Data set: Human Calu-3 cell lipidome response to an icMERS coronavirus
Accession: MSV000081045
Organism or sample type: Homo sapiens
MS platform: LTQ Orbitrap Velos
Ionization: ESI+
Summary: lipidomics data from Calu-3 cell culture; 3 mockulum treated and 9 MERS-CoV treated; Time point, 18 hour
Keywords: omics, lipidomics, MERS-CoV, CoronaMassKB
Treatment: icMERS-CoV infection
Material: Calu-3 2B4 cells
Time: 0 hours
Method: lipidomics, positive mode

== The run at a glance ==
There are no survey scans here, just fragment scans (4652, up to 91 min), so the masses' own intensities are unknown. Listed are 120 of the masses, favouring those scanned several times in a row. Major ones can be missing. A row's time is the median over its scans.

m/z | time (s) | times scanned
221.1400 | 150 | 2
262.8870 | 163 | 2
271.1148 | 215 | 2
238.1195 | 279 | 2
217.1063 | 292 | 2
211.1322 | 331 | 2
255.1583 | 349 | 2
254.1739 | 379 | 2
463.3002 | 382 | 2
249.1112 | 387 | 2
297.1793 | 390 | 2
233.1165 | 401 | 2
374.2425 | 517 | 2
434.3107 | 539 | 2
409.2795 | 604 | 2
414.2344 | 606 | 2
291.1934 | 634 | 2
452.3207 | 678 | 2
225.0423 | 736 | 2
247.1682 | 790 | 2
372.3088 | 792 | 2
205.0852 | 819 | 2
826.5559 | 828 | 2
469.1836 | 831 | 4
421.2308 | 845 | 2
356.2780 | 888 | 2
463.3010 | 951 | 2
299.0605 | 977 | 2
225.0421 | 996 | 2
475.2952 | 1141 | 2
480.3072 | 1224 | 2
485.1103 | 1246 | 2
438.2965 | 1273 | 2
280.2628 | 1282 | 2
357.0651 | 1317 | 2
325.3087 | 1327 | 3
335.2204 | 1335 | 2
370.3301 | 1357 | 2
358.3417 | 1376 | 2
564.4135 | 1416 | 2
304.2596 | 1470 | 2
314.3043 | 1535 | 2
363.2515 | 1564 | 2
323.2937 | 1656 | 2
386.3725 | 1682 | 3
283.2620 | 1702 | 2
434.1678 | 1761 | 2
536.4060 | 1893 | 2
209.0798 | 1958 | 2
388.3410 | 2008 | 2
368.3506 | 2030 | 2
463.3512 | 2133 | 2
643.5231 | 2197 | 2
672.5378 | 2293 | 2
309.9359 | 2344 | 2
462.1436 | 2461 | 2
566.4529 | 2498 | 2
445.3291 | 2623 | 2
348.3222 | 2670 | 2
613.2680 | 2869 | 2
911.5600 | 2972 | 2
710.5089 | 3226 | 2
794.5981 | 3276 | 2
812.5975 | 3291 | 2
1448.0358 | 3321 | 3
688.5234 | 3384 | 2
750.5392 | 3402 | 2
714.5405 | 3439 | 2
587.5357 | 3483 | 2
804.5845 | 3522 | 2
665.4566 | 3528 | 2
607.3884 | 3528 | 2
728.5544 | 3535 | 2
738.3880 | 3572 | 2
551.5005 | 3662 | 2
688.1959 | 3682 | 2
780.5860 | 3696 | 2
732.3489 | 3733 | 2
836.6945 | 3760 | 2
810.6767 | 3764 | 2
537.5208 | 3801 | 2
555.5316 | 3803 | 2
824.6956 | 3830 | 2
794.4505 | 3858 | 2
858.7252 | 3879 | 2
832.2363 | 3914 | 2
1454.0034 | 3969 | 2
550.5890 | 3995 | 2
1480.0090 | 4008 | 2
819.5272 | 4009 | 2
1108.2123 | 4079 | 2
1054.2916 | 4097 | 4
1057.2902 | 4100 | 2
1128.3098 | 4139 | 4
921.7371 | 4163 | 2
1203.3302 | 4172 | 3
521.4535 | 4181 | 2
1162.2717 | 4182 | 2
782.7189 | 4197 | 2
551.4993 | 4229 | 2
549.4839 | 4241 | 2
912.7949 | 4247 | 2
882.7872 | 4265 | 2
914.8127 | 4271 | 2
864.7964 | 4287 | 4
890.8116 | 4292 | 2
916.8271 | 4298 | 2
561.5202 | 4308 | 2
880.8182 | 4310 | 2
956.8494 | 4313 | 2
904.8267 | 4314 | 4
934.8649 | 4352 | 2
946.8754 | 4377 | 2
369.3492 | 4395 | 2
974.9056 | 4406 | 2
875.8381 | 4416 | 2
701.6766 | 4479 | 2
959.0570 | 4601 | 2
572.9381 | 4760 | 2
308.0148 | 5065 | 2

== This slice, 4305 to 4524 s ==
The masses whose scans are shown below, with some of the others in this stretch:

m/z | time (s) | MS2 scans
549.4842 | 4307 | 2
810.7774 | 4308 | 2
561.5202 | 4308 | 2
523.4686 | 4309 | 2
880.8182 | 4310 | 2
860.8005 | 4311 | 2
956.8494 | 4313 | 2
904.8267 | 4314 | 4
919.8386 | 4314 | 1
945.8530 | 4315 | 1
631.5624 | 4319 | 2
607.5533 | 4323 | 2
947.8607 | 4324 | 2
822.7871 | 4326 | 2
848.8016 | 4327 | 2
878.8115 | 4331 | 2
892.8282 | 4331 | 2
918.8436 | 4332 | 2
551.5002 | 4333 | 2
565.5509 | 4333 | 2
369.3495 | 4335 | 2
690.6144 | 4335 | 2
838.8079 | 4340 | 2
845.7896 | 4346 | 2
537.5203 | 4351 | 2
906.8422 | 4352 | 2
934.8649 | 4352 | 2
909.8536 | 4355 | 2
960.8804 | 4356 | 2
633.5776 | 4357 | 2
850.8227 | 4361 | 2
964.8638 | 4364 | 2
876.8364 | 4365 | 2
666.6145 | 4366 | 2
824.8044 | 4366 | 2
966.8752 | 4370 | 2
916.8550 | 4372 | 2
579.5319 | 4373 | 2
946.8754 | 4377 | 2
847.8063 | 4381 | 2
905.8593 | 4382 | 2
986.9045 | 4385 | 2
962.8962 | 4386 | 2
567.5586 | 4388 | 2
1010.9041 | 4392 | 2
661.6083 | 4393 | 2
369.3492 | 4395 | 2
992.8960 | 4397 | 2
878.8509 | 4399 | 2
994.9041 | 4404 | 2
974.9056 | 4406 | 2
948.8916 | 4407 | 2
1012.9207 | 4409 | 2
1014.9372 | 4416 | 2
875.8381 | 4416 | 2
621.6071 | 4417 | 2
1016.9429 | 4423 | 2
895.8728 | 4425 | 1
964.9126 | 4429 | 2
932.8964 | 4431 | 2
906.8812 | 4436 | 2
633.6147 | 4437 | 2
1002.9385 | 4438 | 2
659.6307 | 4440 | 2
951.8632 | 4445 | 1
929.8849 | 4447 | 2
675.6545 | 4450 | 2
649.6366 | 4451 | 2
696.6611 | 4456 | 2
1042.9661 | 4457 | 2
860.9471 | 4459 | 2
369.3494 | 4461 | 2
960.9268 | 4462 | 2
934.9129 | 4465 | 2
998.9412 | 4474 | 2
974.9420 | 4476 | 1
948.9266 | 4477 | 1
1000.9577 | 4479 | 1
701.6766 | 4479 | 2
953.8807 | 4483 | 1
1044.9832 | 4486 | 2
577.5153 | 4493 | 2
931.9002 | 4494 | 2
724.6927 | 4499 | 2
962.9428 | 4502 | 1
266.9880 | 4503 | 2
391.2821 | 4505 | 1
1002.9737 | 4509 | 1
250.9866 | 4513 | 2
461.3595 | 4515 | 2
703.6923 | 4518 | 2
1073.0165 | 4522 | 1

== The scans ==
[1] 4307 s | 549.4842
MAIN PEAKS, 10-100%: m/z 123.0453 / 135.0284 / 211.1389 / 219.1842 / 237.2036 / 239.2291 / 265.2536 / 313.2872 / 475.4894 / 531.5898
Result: The ion is C35H65O4+. This scan alone may not settle the call.

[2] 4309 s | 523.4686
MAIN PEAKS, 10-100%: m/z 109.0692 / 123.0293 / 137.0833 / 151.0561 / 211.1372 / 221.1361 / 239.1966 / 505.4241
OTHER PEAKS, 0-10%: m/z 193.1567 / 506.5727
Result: The ion is C33H63O4+. This scan alone may not settle the call.

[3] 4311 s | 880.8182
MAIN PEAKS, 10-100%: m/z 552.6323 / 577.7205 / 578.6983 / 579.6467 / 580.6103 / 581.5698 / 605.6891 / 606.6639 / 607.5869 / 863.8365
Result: Tentative composition C55H108NO6+. What was isolated is the M+2 isotope of that ion.

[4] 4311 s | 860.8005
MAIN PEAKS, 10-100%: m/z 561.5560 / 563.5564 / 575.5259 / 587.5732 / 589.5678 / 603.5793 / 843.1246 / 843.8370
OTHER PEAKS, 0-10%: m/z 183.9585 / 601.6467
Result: Tentative composition C55H106NO5+. This scan alone may not settle the call.

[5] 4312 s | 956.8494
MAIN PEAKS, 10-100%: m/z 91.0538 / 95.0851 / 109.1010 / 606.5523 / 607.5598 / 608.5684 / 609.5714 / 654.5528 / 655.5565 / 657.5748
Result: Tentative composition C61H112NO6+. What was isolated is the M+2 isotope of that ion. (p = 0.57)

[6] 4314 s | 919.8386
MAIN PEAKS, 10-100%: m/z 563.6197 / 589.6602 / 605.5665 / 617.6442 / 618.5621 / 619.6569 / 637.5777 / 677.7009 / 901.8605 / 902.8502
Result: Tentative composition C57H111N2O6+. Another ion of the same compound would help confirm this. (p = 0.58).
Fragment ions:
563.6197 = C38H79N2+
589.6602 = C42H85+
618.5621 = C36H76NO6+
637.5777 = C40H77O5+

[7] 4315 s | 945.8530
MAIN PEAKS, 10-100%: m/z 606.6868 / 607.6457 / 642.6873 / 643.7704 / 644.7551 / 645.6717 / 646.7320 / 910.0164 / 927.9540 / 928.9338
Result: The ion is C59H113N2O6+. Another ion of the same compound would help confirm this.

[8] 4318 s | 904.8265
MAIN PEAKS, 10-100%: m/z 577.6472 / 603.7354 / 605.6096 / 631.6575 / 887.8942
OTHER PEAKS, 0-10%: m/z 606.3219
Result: Tentative composition C57H110NO6+. This scan alone may not settle the call.

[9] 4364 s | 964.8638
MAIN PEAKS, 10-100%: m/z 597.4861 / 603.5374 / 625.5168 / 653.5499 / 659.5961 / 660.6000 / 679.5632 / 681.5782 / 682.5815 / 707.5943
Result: Tentative composition C63H114NO5+. This scan alone may not settle the call. (p = 0.73).
Fragment ions:
597.4861 = C39H65O4+
603.5374 = C42H69NO+•
625.5168 = C41H69O4+
653.5499 = C43H73O4+
659.5961 = C43H79O4+
679.5632 = C45H75O4+
681.5782 = C45H77O4+
707.5943 = C47H79O4+

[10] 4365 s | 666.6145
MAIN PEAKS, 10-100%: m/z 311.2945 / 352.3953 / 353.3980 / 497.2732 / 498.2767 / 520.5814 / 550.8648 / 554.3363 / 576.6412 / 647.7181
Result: Tentative composition C45H80NO2+. This scan alone may not settle the call.

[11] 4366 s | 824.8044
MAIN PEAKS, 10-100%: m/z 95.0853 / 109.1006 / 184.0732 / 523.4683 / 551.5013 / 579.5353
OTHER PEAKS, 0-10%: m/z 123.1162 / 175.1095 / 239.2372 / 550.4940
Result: Small ions: 123.1162 C9H15+, 109.1006 C8H13+, 95.0853 C7H11+. No confident formula. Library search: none.

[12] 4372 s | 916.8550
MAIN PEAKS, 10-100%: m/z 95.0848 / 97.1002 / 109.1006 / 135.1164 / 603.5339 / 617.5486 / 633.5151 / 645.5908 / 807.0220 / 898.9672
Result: Tentative composition C59H112NO5+.

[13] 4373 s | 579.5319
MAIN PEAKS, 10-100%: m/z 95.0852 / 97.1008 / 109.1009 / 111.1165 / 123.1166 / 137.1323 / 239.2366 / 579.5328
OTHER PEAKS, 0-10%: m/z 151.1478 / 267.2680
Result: Tentative composition C37H71O4+.
Fragment ions:
95.0852 = C7H11+
97.1008 = C7H13+
109.1009 = C8H13+
111.1165 = C8H15+
123.1166 = C9H15+
137.1323 = C10H17+
151.1478 = C11H19+
239.2366 = C16H31O+
267.2680 = C18H35O+
579.5328 = C37H71O4+ precursor

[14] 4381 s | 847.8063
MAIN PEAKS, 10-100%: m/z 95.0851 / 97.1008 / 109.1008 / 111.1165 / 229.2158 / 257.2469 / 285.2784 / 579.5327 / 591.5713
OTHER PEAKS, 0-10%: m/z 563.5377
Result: Tentative composition C55H107O5+.
Fragment ions:
95.0851 = C7H11+
97.1008 = C7H13+
109.1008 = C8H13+
111.1165 = C8H15+
229.2158 = C14H29O2+
257.2469 = C16H33O2+
285.2784 = C18H37O2+
563.5377 = C37H71O3+
579.5327 = C37H71O4+
591.5713 = C39H75O3+

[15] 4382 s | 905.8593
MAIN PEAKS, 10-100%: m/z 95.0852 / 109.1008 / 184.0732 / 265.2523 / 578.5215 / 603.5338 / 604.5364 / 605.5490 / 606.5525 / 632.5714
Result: Tentative composition C57H113N2O5+. This scan alone may not settle the call.

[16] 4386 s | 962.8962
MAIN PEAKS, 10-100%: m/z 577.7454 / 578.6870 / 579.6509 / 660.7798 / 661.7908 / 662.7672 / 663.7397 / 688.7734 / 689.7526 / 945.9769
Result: Tentative composition C61H118NO6+. What was isolated is the M+2 isotope of that ion.

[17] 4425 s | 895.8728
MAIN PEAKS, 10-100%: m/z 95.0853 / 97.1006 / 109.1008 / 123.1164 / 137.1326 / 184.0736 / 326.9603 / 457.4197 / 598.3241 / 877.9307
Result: Small ions: 137.1326 C10H17+, 123.1164 C9H15+, 109.1008 C8H13+, 97.1006 C7H13+, 95.0853 C7H11+. No confident formula. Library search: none.

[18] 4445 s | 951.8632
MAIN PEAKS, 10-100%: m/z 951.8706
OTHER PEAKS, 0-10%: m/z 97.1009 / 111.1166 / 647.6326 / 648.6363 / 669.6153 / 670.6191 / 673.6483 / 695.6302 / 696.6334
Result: Tentative composition C61H116NaO5+. Another ion of the same compound would help confirm this. (p = 0.52).
Fragment ions:
97.1009 = C7H13+
111.1166 = C8H15+
695.6302 = C45H84NaO3+
951.8706 = C61H116NaO5+ precursor

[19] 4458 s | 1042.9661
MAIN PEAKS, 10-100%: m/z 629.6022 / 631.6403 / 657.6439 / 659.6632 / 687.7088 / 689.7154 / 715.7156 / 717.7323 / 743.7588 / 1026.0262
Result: Tentative composition C67H128NO6+. (p = 0.64).
Fragment ions:
631.6403 = C43H83O2+
657.6439 = C44H83NO2+•
689.7154 = C47H93O2+
743.7588 = C51H99O2+

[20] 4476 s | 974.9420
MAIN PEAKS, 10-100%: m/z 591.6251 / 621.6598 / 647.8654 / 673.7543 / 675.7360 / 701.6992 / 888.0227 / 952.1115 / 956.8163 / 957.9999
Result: Tentative composition C63H124NO5+. (p = 0.74).
Fragment ions:
673.7543 = C48H97+
675.7360 = C47H95O+

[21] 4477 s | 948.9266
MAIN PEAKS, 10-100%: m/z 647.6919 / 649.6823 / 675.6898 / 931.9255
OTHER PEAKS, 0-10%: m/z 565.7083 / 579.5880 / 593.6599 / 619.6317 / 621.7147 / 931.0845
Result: Tentative composition C61H122NO5+. This scan alone may not settle the call. (p = 0.70).
Fragment ions:
593.6599 = C41H85O+
649.6823 = C44H89O2+

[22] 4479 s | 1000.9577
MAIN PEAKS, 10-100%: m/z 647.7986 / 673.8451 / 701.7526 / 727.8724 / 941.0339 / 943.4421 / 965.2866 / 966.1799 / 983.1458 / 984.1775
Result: Tentative composition C65H126NO5+. This scan alone may not settle the call.

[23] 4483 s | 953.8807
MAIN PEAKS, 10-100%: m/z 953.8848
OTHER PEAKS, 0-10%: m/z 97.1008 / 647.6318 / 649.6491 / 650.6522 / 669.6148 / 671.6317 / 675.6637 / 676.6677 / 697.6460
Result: Tentative composition C61H118NaO5+. (p = 0.50).
Fragment ions:
97.1008 = C7H13+
649.6491 = C43H85O3+
669.6148 = C43H82NaO3+
697.6460 = C45H86NaO3+
953.8848 = C61H118NaO5+ precursor

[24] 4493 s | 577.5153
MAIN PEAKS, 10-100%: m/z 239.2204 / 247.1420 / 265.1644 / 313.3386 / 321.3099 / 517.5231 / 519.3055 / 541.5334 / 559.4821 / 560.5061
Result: The ion is C37H69O4+. This scan alone may not settle the call.

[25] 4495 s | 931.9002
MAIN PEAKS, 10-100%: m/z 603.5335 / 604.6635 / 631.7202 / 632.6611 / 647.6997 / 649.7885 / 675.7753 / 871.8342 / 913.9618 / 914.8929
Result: Tentative composition C61H119O5+.

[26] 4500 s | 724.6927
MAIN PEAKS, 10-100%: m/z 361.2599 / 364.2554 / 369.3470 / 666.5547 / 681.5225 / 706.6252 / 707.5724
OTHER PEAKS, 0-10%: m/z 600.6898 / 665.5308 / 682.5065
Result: Tentative composition C49H90NO2+. Some main peaks are unassigned, so the spectrum may be mixed.

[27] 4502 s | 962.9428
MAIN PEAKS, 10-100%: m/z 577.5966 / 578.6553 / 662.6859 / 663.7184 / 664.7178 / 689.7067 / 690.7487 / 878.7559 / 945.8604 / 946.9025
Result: Tentative composition C62H124NO5+. This scan alone may not settle the call.

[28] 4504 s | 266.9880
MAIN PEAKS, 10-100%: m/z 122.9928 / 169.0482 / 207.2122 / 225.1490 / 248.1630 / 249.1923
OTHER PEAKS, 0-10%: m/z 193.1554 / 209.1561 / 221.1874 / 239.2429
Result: Likely inorganic or metal-containing ion. This scan alone may not settle the call. (p = 0.78)

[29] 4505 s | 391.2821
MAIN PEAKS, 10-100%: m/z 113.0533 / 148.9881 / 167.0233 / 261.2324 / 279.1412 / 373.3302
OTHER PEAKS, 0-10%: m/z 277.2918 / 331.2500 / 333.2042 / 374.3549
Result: Tentative composition C24H39O4+. This scan alone may not settle the call. Some main peaks are unassigned, so the spectrum may be mixed.

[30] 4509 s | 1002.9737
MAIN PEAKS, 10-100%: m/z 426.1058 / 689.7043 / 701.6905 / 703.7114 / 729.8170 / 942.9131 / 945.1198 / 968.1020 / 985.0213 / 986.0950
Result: Tentative composition C65H128NO5+. This scan alone may not settle the call.

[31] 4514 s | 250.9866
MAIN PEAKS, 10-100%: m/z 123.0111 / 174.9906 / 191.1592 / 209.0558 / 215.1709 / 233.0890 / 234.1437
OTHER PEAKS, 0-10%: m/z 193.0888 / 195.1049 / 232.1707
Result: Likely inorganic or metal-containing ion. This scan alone may not settle the call. (p = 0.78)

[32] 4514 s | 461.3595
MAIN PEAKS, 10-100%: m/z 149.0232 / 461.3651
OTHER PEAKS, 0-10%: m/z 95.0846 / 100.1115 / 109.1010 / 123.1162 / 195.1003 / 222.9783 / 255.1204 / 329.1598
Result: C29H49O4+; most likely C29H48O4 as [M+H]+. No structure assigned. (p = 0.91). Class: Benzene and substituted derivatives. This scan alone may not settle the call.
Fragment ions:
95.0846 = C7H11+
109.1010 = C8H13+
123.1162 = C9H15+
149.0232 = C8H5O3+
195.1003 = C11H15O3+
461.3651 = C29H49O4+ precursor
Possible structures for C29H48O4 [M+H]+ (probability):
1-O-decyl 2-O-undecyl benzene-1,2-dicarboxylate, CCCCCCCCCCCOC(=O)c1ccccc1C(=O)OCCCCCCCCCC, p=21%
2-henicosoxycarbonylbenzoic acid, CCCCCCCCCCCCCCCCCCCCCOC(=O)c1ccccc1C(=O)O, p=10%
other, p=69%

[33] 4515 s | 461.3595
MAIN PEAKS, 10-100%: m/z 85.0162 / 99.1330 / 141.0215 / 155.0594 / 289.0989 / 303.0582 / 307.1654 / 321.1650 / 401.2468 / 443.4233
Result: Tentative composition C29H49O4+. This scan alone may not settle the call. Some main peaks are unassigned, so the spectrum may be mixed.

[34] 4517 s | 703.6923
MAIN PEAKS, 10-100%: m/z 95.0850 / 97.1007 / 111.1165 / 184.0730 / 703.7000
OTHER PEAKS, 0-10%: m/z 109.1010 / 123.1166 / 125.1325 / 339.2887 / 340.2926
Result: Small ions: 123.1166 C9H15+, 111.1165 C8H15+, 109.1010 C8H13+, 97.1007 C7H13+, 95.0850 C7H11+. No confident formula. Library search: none.

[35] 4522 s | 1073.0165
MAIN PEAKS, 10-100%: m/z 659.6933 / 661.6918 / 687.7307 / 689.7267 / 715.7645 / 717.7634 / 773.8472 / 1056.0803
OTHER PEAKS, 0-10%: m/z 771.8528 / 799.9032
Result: Tentative composition C69H134NO6+. This scan alone may not settle the call.

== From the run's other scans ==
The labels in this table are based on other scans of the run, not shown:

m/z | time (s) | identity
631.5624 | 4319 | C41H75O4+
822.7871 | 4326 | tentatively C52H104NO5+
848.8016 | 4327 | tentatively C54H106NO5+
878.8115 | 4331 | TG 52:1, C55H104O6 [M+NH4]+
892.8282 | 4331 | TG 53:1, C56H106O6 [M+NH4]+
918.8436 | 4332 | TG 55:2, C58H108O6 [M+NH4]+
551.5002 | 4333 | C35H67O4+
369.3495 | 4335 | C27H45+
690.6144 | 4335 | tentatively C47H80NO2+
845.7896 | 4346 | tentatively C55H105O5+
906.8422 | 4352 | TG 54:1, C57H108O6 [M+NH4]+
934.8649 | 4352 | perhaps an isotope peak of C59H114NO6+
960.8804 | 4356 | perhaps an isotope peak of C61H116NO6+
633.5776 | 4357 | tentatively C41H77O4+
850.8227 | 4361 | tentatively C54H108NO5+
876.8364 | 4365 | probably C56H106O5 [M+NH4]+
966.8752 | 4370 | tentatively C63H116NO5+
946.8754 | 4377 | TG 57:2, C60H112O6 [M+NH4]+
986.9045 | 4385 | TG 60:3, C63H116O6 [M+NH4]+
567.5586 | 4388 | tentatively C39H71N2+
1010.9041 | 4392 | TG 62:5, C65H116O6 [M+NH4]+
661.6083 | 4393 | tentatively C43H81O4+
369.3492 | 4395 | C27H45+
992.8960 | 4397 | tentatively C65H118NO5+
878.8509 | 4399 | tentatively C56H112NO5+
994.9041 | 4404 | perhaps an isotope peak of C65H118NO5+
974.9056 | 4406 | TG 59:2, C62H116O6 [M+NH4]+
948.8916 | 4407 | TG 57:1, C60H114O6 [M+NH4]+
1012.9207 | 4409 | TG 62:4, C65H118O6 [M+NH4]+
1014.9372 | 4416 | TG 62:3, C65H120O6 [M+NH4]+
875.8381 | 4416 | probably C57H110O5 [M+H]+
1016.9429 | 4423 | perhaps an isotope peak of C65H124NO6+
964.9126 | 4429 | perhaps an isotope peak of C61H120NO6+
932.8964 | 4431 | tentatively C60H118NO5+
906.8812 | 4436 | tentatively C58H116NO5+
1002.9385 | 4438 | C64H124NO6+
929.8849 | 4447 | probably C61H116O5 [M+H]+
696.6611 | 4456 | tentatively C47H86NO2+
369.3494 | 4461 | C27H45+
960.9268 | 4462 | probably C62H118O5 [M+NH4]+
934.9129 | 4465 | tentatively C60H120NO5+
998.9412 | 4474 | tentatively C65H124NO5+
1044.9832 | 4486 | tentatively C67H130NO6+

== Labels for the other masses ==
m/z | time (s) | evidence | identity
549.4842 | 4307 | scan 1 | probably C35H65O4+
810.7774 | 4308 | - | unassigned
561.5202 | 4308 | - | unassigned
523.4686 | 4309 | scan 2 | probably C33H63O4+
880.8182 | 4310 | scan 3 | perhaps an isotope peak of C55H108NO6+
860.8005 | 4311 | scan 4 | tentatively C55H106NO5+
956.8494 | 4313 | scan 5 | perhaps an isotope peak of C61H112NO6+
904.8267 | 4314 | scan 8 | tentatively C57H110NO6+
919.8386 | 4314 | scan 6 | tentatively C57H111N2O6+
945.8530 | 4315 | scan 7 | probably C59H113N2O6+
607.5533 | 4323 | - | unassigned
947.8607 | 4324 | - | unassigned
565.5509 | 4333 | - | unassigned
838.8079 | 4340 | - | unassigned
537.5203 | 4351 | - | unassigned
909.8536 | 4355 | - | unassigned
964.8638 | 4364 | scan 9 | tentatively C63H114NO5+
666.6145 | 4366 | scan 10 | tentatively C45H80NO2+
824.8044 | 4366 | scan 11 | unassigned
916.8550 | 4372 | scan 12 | perhaps an isotope peak of C59H112NO5+
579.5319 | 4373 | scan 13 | tentatively C37H71O4+
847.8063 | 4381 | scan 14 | tentatively C55H107O5+
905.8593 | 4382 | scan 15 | tentatively C57H113N2O5+
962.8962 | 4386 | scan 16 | perhaps an isotope peak of C61H118NO6+
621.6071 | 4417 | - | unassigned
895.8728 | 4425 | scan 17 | unassigned
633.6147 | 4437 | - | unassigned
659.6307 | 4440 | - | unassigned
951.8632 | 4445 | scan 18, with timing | probably [M+Na]+ of the molecule that gives 929.8849 (C61H116O5)
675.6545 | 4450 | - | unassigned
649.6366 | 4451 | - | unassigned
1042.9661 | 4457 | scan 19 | tentatively C67H128NO6+
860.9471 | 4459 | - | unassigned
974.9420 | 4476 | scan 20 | tentatively C63H124NO5+
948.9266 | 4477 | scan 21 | tentatively C61H122NO5+
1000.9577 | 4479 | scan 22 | tentatively C65H126NO5+
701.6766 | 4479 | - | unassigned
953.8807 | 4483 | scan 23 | tentatively C61H118NaO5+
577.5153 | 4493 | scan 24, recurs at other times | probably C37H69O4+ (perhaps background, or a peak's tail)
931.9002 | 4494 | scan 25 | tentatively C61H119O5+
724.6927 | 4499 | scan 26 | tentatively C49H90NO2+ (the spectrum may be mixed)
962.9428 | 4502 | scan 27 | tentatively C62H124NO5+
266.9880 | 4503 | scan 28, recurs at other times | probably an inorganic or metal-containing ion (perhaps background, or a peak's tail)
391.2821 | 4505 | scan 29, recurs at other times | tentatively C24H39O4+ (the spectrum may be mixed) (perhaps background, or a peak's tail)
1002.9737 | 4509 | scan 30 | tentatively C65H128NO5+
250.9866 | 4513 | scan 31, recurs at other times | probably an inorganic or metal-containing ion (perhaps background, or a peak's tail)
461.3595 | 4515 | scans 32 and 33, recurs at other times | probably C29H48O4 [M+H]+ (perhaps background, or a peak's tail)
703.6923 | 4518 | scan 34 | unassigned
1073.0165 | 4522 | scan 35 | tentatively C69H134NO6+

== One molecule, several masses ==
- At 4447 s, 2 masses probably come from one molecule, C61H116O5: 929.8849 [M+H]+ and 951.8632 [M+Na]+.